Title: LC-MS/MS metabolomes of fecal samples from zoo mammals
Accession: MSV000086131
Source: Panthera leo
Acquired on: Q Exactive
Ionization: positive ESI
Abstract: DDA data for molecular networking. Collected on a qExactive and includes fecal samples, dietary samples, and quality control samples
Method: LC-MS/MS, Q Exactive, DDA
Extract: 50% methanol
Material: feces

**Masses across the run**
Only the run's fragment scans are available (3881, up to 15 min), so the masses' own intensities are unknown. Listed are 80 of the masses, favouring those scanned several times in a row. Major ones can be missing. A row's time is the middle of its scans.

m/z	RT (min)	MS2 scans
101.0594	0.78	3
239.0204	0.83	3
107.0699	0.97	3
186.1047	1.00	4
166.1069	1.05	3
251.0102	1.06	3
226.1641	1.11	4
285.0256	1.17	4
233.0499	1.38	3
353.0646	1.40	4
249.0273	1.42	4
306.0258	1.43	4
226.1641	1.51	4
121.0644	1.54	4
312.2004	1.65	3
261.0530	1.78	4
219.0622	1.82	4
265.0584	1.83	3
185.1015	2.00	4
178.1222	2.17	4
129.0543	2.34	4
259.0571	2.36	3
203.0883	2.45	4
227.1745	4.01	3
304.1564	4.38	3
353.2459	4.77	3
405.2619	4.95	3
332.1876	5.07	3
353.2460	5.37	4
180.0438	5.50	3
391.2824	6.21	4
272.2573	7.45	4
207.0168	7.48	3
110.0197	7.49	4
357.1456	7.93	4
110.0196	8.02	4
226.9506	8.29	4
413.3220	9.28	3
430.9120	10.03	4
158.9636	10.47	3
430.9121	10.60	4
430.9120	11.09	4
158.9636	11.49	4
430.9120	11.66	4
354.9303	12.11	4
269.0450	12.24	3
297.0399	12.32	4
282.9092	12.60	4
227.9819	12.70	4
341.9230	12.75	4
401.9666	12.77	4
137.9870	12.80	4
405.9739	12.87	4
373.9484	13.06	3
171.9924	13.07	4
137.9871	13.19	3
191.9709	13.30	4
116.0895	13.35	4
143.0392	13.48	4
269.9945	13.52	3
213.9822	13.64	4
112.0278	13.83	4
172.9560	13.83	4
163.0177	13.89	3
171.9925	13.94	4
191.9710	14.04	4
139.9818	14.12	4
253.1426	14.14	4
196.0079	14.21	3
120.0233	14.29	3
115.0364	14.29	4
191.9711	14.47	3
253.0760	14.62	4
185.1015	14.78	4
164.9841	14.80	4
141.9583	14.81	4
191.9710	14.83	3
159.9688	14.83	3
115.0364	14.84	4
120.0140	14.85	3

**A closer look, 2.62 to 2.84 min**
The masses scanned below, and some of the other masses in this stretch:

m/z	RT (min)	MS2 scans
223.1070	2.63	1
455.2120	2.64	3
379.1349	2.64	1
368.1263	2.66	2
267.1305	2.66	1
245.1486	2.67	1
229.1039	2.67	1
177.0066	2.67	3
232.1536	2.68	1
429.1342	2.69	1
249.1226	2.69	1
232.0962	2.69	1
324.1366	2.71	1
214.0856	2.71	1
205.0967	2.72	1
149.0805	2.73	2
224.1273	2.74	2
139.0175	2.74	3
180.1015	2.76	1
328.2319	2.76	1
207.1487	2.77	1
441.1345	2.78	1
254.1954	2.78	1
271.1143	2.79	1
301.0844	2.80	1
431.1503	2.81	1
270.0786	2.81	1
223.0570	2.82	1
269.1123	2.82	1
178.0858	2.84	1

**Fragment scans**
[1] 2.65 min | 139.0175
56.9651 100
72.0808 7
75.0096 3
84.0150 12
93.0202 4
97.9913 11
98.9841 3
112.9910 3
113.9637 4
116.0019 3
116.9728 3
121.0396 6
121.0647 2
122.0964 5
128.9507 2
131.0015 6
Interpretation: Reads as calcium adduct ion (CaC4H7N2O+).

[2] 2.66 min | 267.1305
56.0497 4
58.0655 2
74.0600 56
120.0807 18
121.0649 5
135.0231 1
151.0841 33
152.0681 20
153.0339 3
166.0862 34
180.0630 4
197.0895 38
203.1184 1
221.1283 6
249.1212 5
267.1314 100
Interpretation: [M+Na]+ of C11H20N2O4; probably CCCC(=O)NCCCC(NC(C)=O)C(=O)O or a near isomer. Another ion of the same compound would help confirm this.
Peak assignments: 267.1314: precursor | 249.1212: C11H18N2NaO3+ (H2O lost) | 197.0895: C7H14N2NaO3+ (C4H6O lost) | 180.0630: C7H11NNaO3+ (C4H9NO lost) | 166.0862: C9H12NO2+ | 152.0681: C6H11NNaO2+ | 151.0841: C6H12N2NaO+ | 121.0649: C8H9O+ | 120.0807: C8H10N+ | 74.0600: C3H8NO+ | 58.0655: C3H8N+ | 56.0497: C3H6N+

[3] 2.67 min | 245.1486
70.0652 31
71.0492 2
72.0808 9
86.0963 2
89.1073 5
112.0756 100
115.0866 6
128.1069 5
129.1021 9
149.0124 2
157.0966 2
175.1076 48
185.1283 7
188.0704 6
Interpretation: Appears at about the same time as scan 2, and together they fit one molecule, C11H20N2O4, as [M+Na]+ there and [M+H]+ here. [M+H]+ of C11H20N2O4; probably CCCC(=O)NCCCC(NC(C)=O)C(=O)O or a near isomer.
Peak assignments: 185.1283: C9H17N2O2+ (C2H4O2 lost) | 175.1076: C7H15N2O3+ (C4H6O lost) | 129.1021: C6H13N2O+ | 128.1069: C7H14NO+ | 115.0866: C5H11N2O+ | 112.0756: C6H10NO+ | 89.1073: C4H13N2+ | 72.0808: C4H10N+ | 70.0652: C4H8N+
Possible structures for C11H20N2O4 [M+H]+ (probability): CCCC(=O)NCCCC(NC(C)=O)C(=O)O (24%) | CCCC(=O)NC(CCCNC(C)=O)C(=O)O (in silico) (7%) | none of these (69%)

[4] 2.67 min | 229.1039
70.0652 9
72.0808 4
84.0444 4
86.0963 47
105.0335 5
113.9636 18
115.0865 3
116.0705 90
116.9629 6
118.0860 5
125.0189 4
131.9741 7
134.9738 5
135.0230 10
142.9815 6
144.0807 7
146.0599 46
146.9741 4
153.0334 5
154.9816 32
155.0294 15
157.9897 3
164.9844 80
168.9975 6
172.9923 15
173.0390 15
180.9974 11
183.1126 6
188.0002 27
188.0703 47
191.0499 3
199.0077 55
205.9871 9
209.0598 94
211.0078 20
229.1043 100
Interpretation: Unassigned.

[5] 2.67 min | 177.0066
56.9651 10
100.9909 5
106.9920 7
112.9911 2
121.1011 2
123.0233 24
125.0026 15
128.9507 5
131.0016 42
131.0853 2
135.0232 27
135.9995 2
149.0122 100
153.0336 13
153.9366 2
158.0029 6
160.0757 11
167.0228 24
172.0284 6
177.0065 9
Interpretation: Reads as calcium adduct ion (CaC5H8NO2Na+).

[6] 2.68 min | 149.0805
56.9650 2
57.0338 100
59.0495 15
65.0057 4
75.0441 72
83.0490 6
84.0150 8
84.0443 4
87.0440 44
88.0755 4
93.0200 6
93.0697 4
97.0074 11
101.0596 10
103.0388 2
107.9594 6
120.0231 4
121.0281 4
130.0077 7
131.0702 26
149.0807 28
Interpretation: The ion is C6H13O4+.
Peak assignments: 149.0807: precursor | 131.0702: C6H11O3+ (H2O lost) | 101.0596: C5H9O2+ (CH4O2 lost) | 87.0440: C4H7O2+ (C2H6O2 lost) | 83.0490: C5H7O+ | 75.0441: C3H7O2+ (C3H6O2 lost) | 59.0495: C3H7O+ (C3H6O3 lost) | 57.0338: C3H5O+ (C3H8O3 lost)

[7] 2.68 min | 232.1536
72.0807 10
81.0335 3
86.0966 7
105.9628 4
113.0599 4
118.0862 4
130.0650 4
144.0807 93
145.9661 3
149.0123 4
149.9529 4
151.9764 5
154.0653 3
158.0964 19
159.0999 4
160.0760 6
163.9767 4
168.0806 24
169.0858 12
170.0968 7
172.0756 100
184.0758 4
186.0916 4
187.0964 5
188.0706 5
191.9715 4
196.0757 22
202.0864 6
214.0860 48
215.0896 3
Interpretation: Best ion formula, uncertain: C11H22NO4+. A better scan would help confirm this.

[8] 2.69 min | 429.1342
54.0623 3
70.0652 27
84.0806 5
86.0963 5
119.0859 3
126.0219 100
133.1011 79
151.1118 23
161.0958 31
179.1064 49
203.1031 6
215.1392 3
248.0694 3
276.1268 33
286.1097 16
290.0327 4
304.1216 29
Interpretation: Small ions: 151.1118 C10H15O+, 133.1011 C10H13+, 86.0963 C5H12N+, 70.0652 C4H8N+. Formula candidates: C15H29N2O8S2+, score 0.11.

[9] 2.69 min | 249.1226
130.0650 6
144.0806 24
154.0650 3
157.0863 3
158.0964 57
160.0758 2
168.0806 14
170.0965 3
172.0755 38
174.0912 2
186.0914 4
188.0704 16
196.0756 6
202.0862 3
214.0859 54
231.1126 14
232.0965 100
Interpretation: C13H17N2O3+; most likely C13H16N2O3 as [M+H]+. No structure assigned.
Peak assignments: 232.0965: C13H14NO3+ (NH3 lost) | 231.1126: C13H15N2O2+ (H2O lost) | 214.0859: C13H12NO2+ (H2O + NH3 lost) | 196.0756: C13H10NO+ (2 H2O + NH3 lost) | 188.0704: C11H10NO2+ (C2H7NO lost) | 172.0755: C11H10NO+ (C2H7NO2 lost) | 168.0806: C12H10N+ | 158.0964: C11H12N+ (C2H5NO3 lost) | 144.0806: C10H10N+ | 130.0650: C9H8N+
Possible structures for C13H16N2O3 [M+H]+ (probability): 2-amino-3-[2-(2-hydroxyethyl)-1H-indol-3-yl]propanoic acid, NC(Cc1c(CCO)[nH]c2ccccc12)C(=O)O (19%) | NC(CC12OCCC1Nc1ccccc12)C(=O)O (3%) | NC(CC12CCOC1Nc1ccccc12)C(=O)O (3%) | none of these (75%)

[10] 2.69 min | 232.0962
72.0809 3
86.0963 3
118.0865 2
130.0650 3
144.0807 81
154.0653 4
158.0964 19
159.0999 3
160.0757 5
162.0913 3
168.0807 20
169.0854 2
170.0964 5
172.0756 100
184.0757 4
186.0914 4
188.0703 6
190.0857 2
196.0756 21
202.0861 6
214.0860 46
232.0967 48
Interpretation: Elutes with scan 9, and together they fit one molecule, C13H16N2O3, as [M+H]+ there and [M+H-NH3]+ here. The ion is then C13H14NO3+.
Peak assignments: 232.0967: precursor | 214.0860: C13H12NO2+ (H2O lost) | 202.0861: C12H12NO2+ (CH2O lost) | 196.0756: C13H10NO+ (2 H2O lost) | 188.0703: C11H10NO2+ (C2H4O lost) | 172.0756: C11H10NO+ (C2H4O2 lost) | 170.0964: C12H12N+ (CH2O3 lost) | 168.0807: C12H10N+ (CH2O2 + H2O lost) | 160.0757: C10H10NO+ (C3H4O2 lost) | 158.0964: C11H12N+ (C2H2O3 lost) | 144.0807: C10H10N+ (C3H4O3 lost)

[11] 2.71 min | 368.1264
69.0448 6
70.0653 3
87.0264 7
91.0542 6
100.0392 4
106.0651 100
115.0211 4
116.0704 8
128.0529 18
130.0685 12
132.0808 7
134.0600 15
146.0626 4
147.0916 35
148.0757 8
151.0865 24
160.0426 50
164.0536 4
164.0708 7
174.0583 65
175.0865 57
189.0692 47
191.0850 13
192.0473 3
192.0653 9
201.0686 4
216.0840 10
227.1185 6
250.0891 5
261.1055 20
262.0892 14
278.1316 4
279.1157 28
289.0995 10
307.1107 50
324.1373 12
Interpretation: [M+H]+ of C16H21N3O5S; a weak lead is CC1(C)SC(C(NC(=O)C(N)c2ccccc2)C(=O)O)NC1C(=O)O or something close to it.
Peak assignments: 324.1373: C15H22N3O3S+ (CO2 lost) | 307.1107: C15H19N2O3S+ (CH3NO2 lost) | 289.0995: C15H17N2O2S+ (CH5NO3 lost) | 279.1157: C14H19N2O2S+ (C2H3NO3 lost) | 278.1316: C14H20N3OS+ (C2H2O4 lost) | 262.0892: C14H16NO2S+ | 261.1055: C14H17N2OS+ | 250.0891: C13H16NO2S+ | 227.1185: C14H15N2O+ | 216.0840: C13H14NS+ | 201.0686: C8H13N2O2S+ | 192.0653: C10H10NO3+ | 175.0865: C10H11N2O+ | 174.0583: C7H12NO2S+ | 164.0708: C9H10NO2+ | 160.0426: C6H10NO2S+ | 151.0865: C8H11N2O+ | 148.0757: C9H10NO+ | 147.0916: C9H11N2+ | 146.0626: C6H12NOS+ | 134.0600: C8H8NO+ | 132.0808: C9H10N+ | 130.0685: C6H12NS+ | 128.0529: C6H10NS+ | 116.0704: C5H10NO2+ | 106.0651: C7H8N+ | 100.0392: C4H6NO2+ | 91.0542: C7H7+ | 87.0264: C4H7S+ | 69.0448: C3H5N2+

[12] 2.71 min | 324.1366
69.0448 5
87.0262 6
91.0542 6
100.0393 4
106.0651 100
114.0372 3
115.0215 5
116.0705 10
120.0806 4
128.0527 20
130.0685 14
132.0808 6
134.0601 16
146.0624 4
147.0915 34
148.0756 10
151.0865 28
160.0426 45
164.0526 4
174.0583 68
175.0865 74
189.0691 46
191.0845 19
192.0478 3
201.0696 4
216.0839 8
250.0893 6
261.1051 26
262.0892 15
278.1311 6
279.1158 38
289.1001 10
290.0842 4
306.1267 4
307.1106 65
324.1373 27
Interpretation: Likely CC1(C)SC(CNC(=O)C(N)c2ccccc2)NC1C(=O)O (C15H21N3O3S, [M+H]+).
Peak assignments: 324.1373: precursor | 307.1106: C15H19N2O3S+ (NH3 lost) | 306.1267: C15H20N3O2S+ (H2O lost) | 289.1001: C15H17N2O2S+ (H2O + NH3 lost) | 279.1158: C14H19N2O2S+ (CH3NO lost) | 278.1311: C14H20N3OS+ (CH2O2 lost) | 262.0892: C14H16NO2S+ (CH6N2O lost) | 261.1051: C14H17N2OS+ (CH5NO2 lost) | 250.0893: C13H16NO2S+ (C2H6N2O lost) | 216.0839: C13H14NS+ | 201.0696: C8H13N2O2S+ | 191.0845: C7H15N2O2S+ from *NCC1NC(C(=O)O)C(C)(C)S1 | 189.0691: C7H13N2O2S+ from *NCC1NC(C(=O)O)C(C)(C)S1 | 175.0865: C10H11N2O+ | 174.0583: C7H12NO2S+ from *CC1NC(C(=O)O)C(C)(C)S1 | 164.0526: C9H10NS+ | 160.0426: C6H10NO2S+ from *C1NC(C(=O)O)C(C)(C)S1 | 151.0865: C8H11N2O+ from *NC(=O)C(N)c1ccccc1 | 148.0756: C9H10NO+ | 147.0915: C9H11N2+ | 146.0624: C6H12NOS+ | 134.0601: C8H8NO+ from *C(=O)C(N)c1ccccc1 | 132.0808: C9H10N+ | 130.0685: C6H12NS+ | 128.0527: C6H10NS+ | 120.0806: C8H10N+ | 116.0705: C5H10NO2+ | 115.0215: C5H7OS+ | 106.0651: C7H8N+ from *C(N)c1ccccc1 | 91.0542: C7H7+ benzyl/tropylium | 87.0262: C4H7S+ | 69.0448: C3H5N2+
Possible structures for C15H21N3O3S [M+H]+ (probability): CC1(C)SC(CNC(=O)C(N)c2ccccc2)NC1C(=O)O (71%) | none of these (29%)

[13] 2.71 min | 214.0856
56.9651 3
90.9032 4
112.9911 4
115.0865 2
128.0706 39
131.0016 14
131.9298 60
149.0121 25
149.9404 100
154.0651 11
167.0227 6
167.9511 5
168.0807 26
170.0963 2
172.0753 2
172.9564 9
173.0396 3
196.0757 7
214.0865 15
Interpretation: The ion is C13H12NO2+. A better scan would help confirm this. Much of the strong signal is not assigned to this ion.

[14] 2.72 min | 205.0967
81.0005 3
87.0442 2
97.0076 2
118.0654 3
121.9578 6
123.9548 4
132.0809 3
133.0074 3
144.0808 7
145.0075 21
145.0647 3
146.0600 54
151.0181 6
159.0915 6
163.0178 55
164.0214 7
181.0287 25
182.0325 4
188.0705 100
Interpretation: C11H13N2O2+; most likely C11H12N2O2 as [M+H]+. No structure assigned.
Peak assignments: 188.0705: C11H10NO2+ (NH3 lost) | 159.0915: C10H11N2+ (CH2O2 lost) | 146.0600: C9H8NO+ (C2H5NO lost) | 144.0808: C10H10N+ (CH3NO2 lost)
Possible structures for C11H12N2O2 [M+H]+ (probability): Tryptophan, NC(Cc1c[nH]c2ccccc12)C(=O)O (28%) | 2-(1H-indol-3-ylmethylamino)acetic acid, O=C(O)CNCc1c[nH]c2ccccc12 (13%) | none of these (59%)

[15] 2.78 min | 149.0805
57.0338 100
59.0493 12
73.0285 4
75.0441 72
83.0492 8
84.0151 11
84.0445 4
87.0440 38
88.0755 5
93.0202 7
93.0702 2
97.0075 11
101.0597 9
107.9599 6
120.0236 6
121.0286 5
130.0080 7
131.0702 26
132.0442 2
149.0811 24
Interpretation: The ion is C6H13O4+.
Peak assignments: 149.0811: precursor | 131.0702: C6H11O3+ (H2O lost) | 101.0597: C5H9O2+ (CH4O2 lost) | 87.0440: C4H7O2+ (C2H6O2 lost) | 83.0492: C5H7O+ | 75.0441: C3H7O2+ (C3H6O2 lost) | 59.0493: C3H7O+ (C3H6O3 lost) | 57.0338: C3H5O+ (C3H8O3 lost)

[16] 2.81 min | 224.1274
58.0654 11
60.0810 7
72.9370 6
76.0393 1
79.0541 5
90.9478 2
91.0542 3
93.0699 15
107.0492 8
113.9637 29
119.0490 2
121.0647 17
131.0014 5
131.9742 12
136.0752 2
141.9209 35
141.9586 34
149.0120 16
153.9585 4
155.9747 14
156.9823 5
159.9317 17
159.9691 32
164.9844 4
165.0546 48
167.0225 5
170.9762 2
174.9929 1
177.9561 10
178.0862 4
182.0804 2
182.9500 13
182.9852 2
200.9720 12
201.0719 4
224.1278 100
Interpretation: Best ion formula, uncertain: C12H18NO3+. A better scan would help confirm this. Much of the strong signal is not assigned to this ion.

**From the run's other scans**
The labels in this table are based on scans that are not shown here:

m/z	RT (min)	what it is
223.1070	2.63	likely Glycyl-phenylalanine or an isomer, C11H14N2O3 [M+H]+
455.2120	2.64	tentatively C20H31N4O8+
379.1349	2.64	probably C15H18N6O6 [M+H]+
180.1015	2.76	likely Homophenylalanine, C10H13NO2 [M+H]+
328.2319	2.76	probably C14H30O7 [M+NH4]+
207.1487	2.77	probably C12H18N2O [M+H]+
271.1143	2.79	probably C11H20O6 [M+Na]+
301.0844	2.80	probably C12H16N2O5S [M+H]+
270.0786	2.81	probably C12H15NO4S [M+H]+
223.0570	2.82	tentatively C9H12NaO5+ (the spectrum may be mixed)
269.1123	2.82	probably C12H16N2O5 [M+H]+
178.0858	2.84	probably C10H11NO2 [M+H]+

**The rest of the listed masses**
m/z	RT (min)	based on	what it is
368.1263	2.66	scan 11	tentatively CC1(C)SC(C(NC(=O)C(N)c2ccccc2)C(=O)O)NC1C(=O)O or an isomer, C16H21N3O5S [M+H]+
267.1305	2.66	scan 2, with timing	probably [M+Na]+ of the molecule that gives 245.1486 (likely CCCC(=O)NCCCC(NC(C)=O)C(=O)O or an isomer)
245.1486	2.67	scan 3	likely CCCC(=O)NCCCC(NC(C)=O)C(=O)O or an isomer, C11H20N2O4 [M+H]+
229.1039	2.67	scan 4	unassigned
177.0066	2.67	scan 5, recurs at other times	probably a calcium adduct ion (perhaps background, or a peak's tail)
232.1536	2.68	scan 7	tentatively C11H22NO4+
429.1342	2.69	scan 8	unassigned
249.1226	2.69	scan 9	probably C13H16N2O3 [M+H]+
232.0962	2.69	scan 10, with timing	probably [M+H-NH3]+ of the molecule that gives 249.1226 (C13H16N2O3)
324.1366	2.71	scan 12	likely CC1(C)SC(CNC(=O)C(N)c2ccccc2)NC1C(=O)O, C15H21N3O3S [M+H]+
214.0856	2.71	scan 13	probably C13H12NO2+ (the spectrum may be mixed)
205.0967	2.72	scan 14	probably C11H12N2O2 [M+H]+
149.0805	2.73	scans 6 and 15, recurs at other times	C6H13O4+ (perhaps background, or a peak's tail)
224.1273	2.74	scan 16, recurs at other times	tentatively C12H18NO3+ (the spectrum may be mixed) (perhaps background, or a peak's tail)
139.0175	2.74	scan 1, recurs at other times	probably a calcium adduct ion (perhaps background, or a peak's tail)
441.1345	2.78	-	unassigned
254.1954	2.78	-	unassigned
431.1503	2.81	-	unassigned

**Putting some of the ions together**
- At 2.67 min, 2 masses probably come from one molecule, likely CCCC(=O)NCCCC(NC(C)=O)C(=O)O or an isomer (C11H20N2O4): 245.1486 [M+H]+ and 267.1305 [M+Na]+.
- At 2.69 min, 2 masses probably come from one molecule, C13H16N2O3: 249.1226 [M+H]+ and 232.0962 [M+H-NH3]+.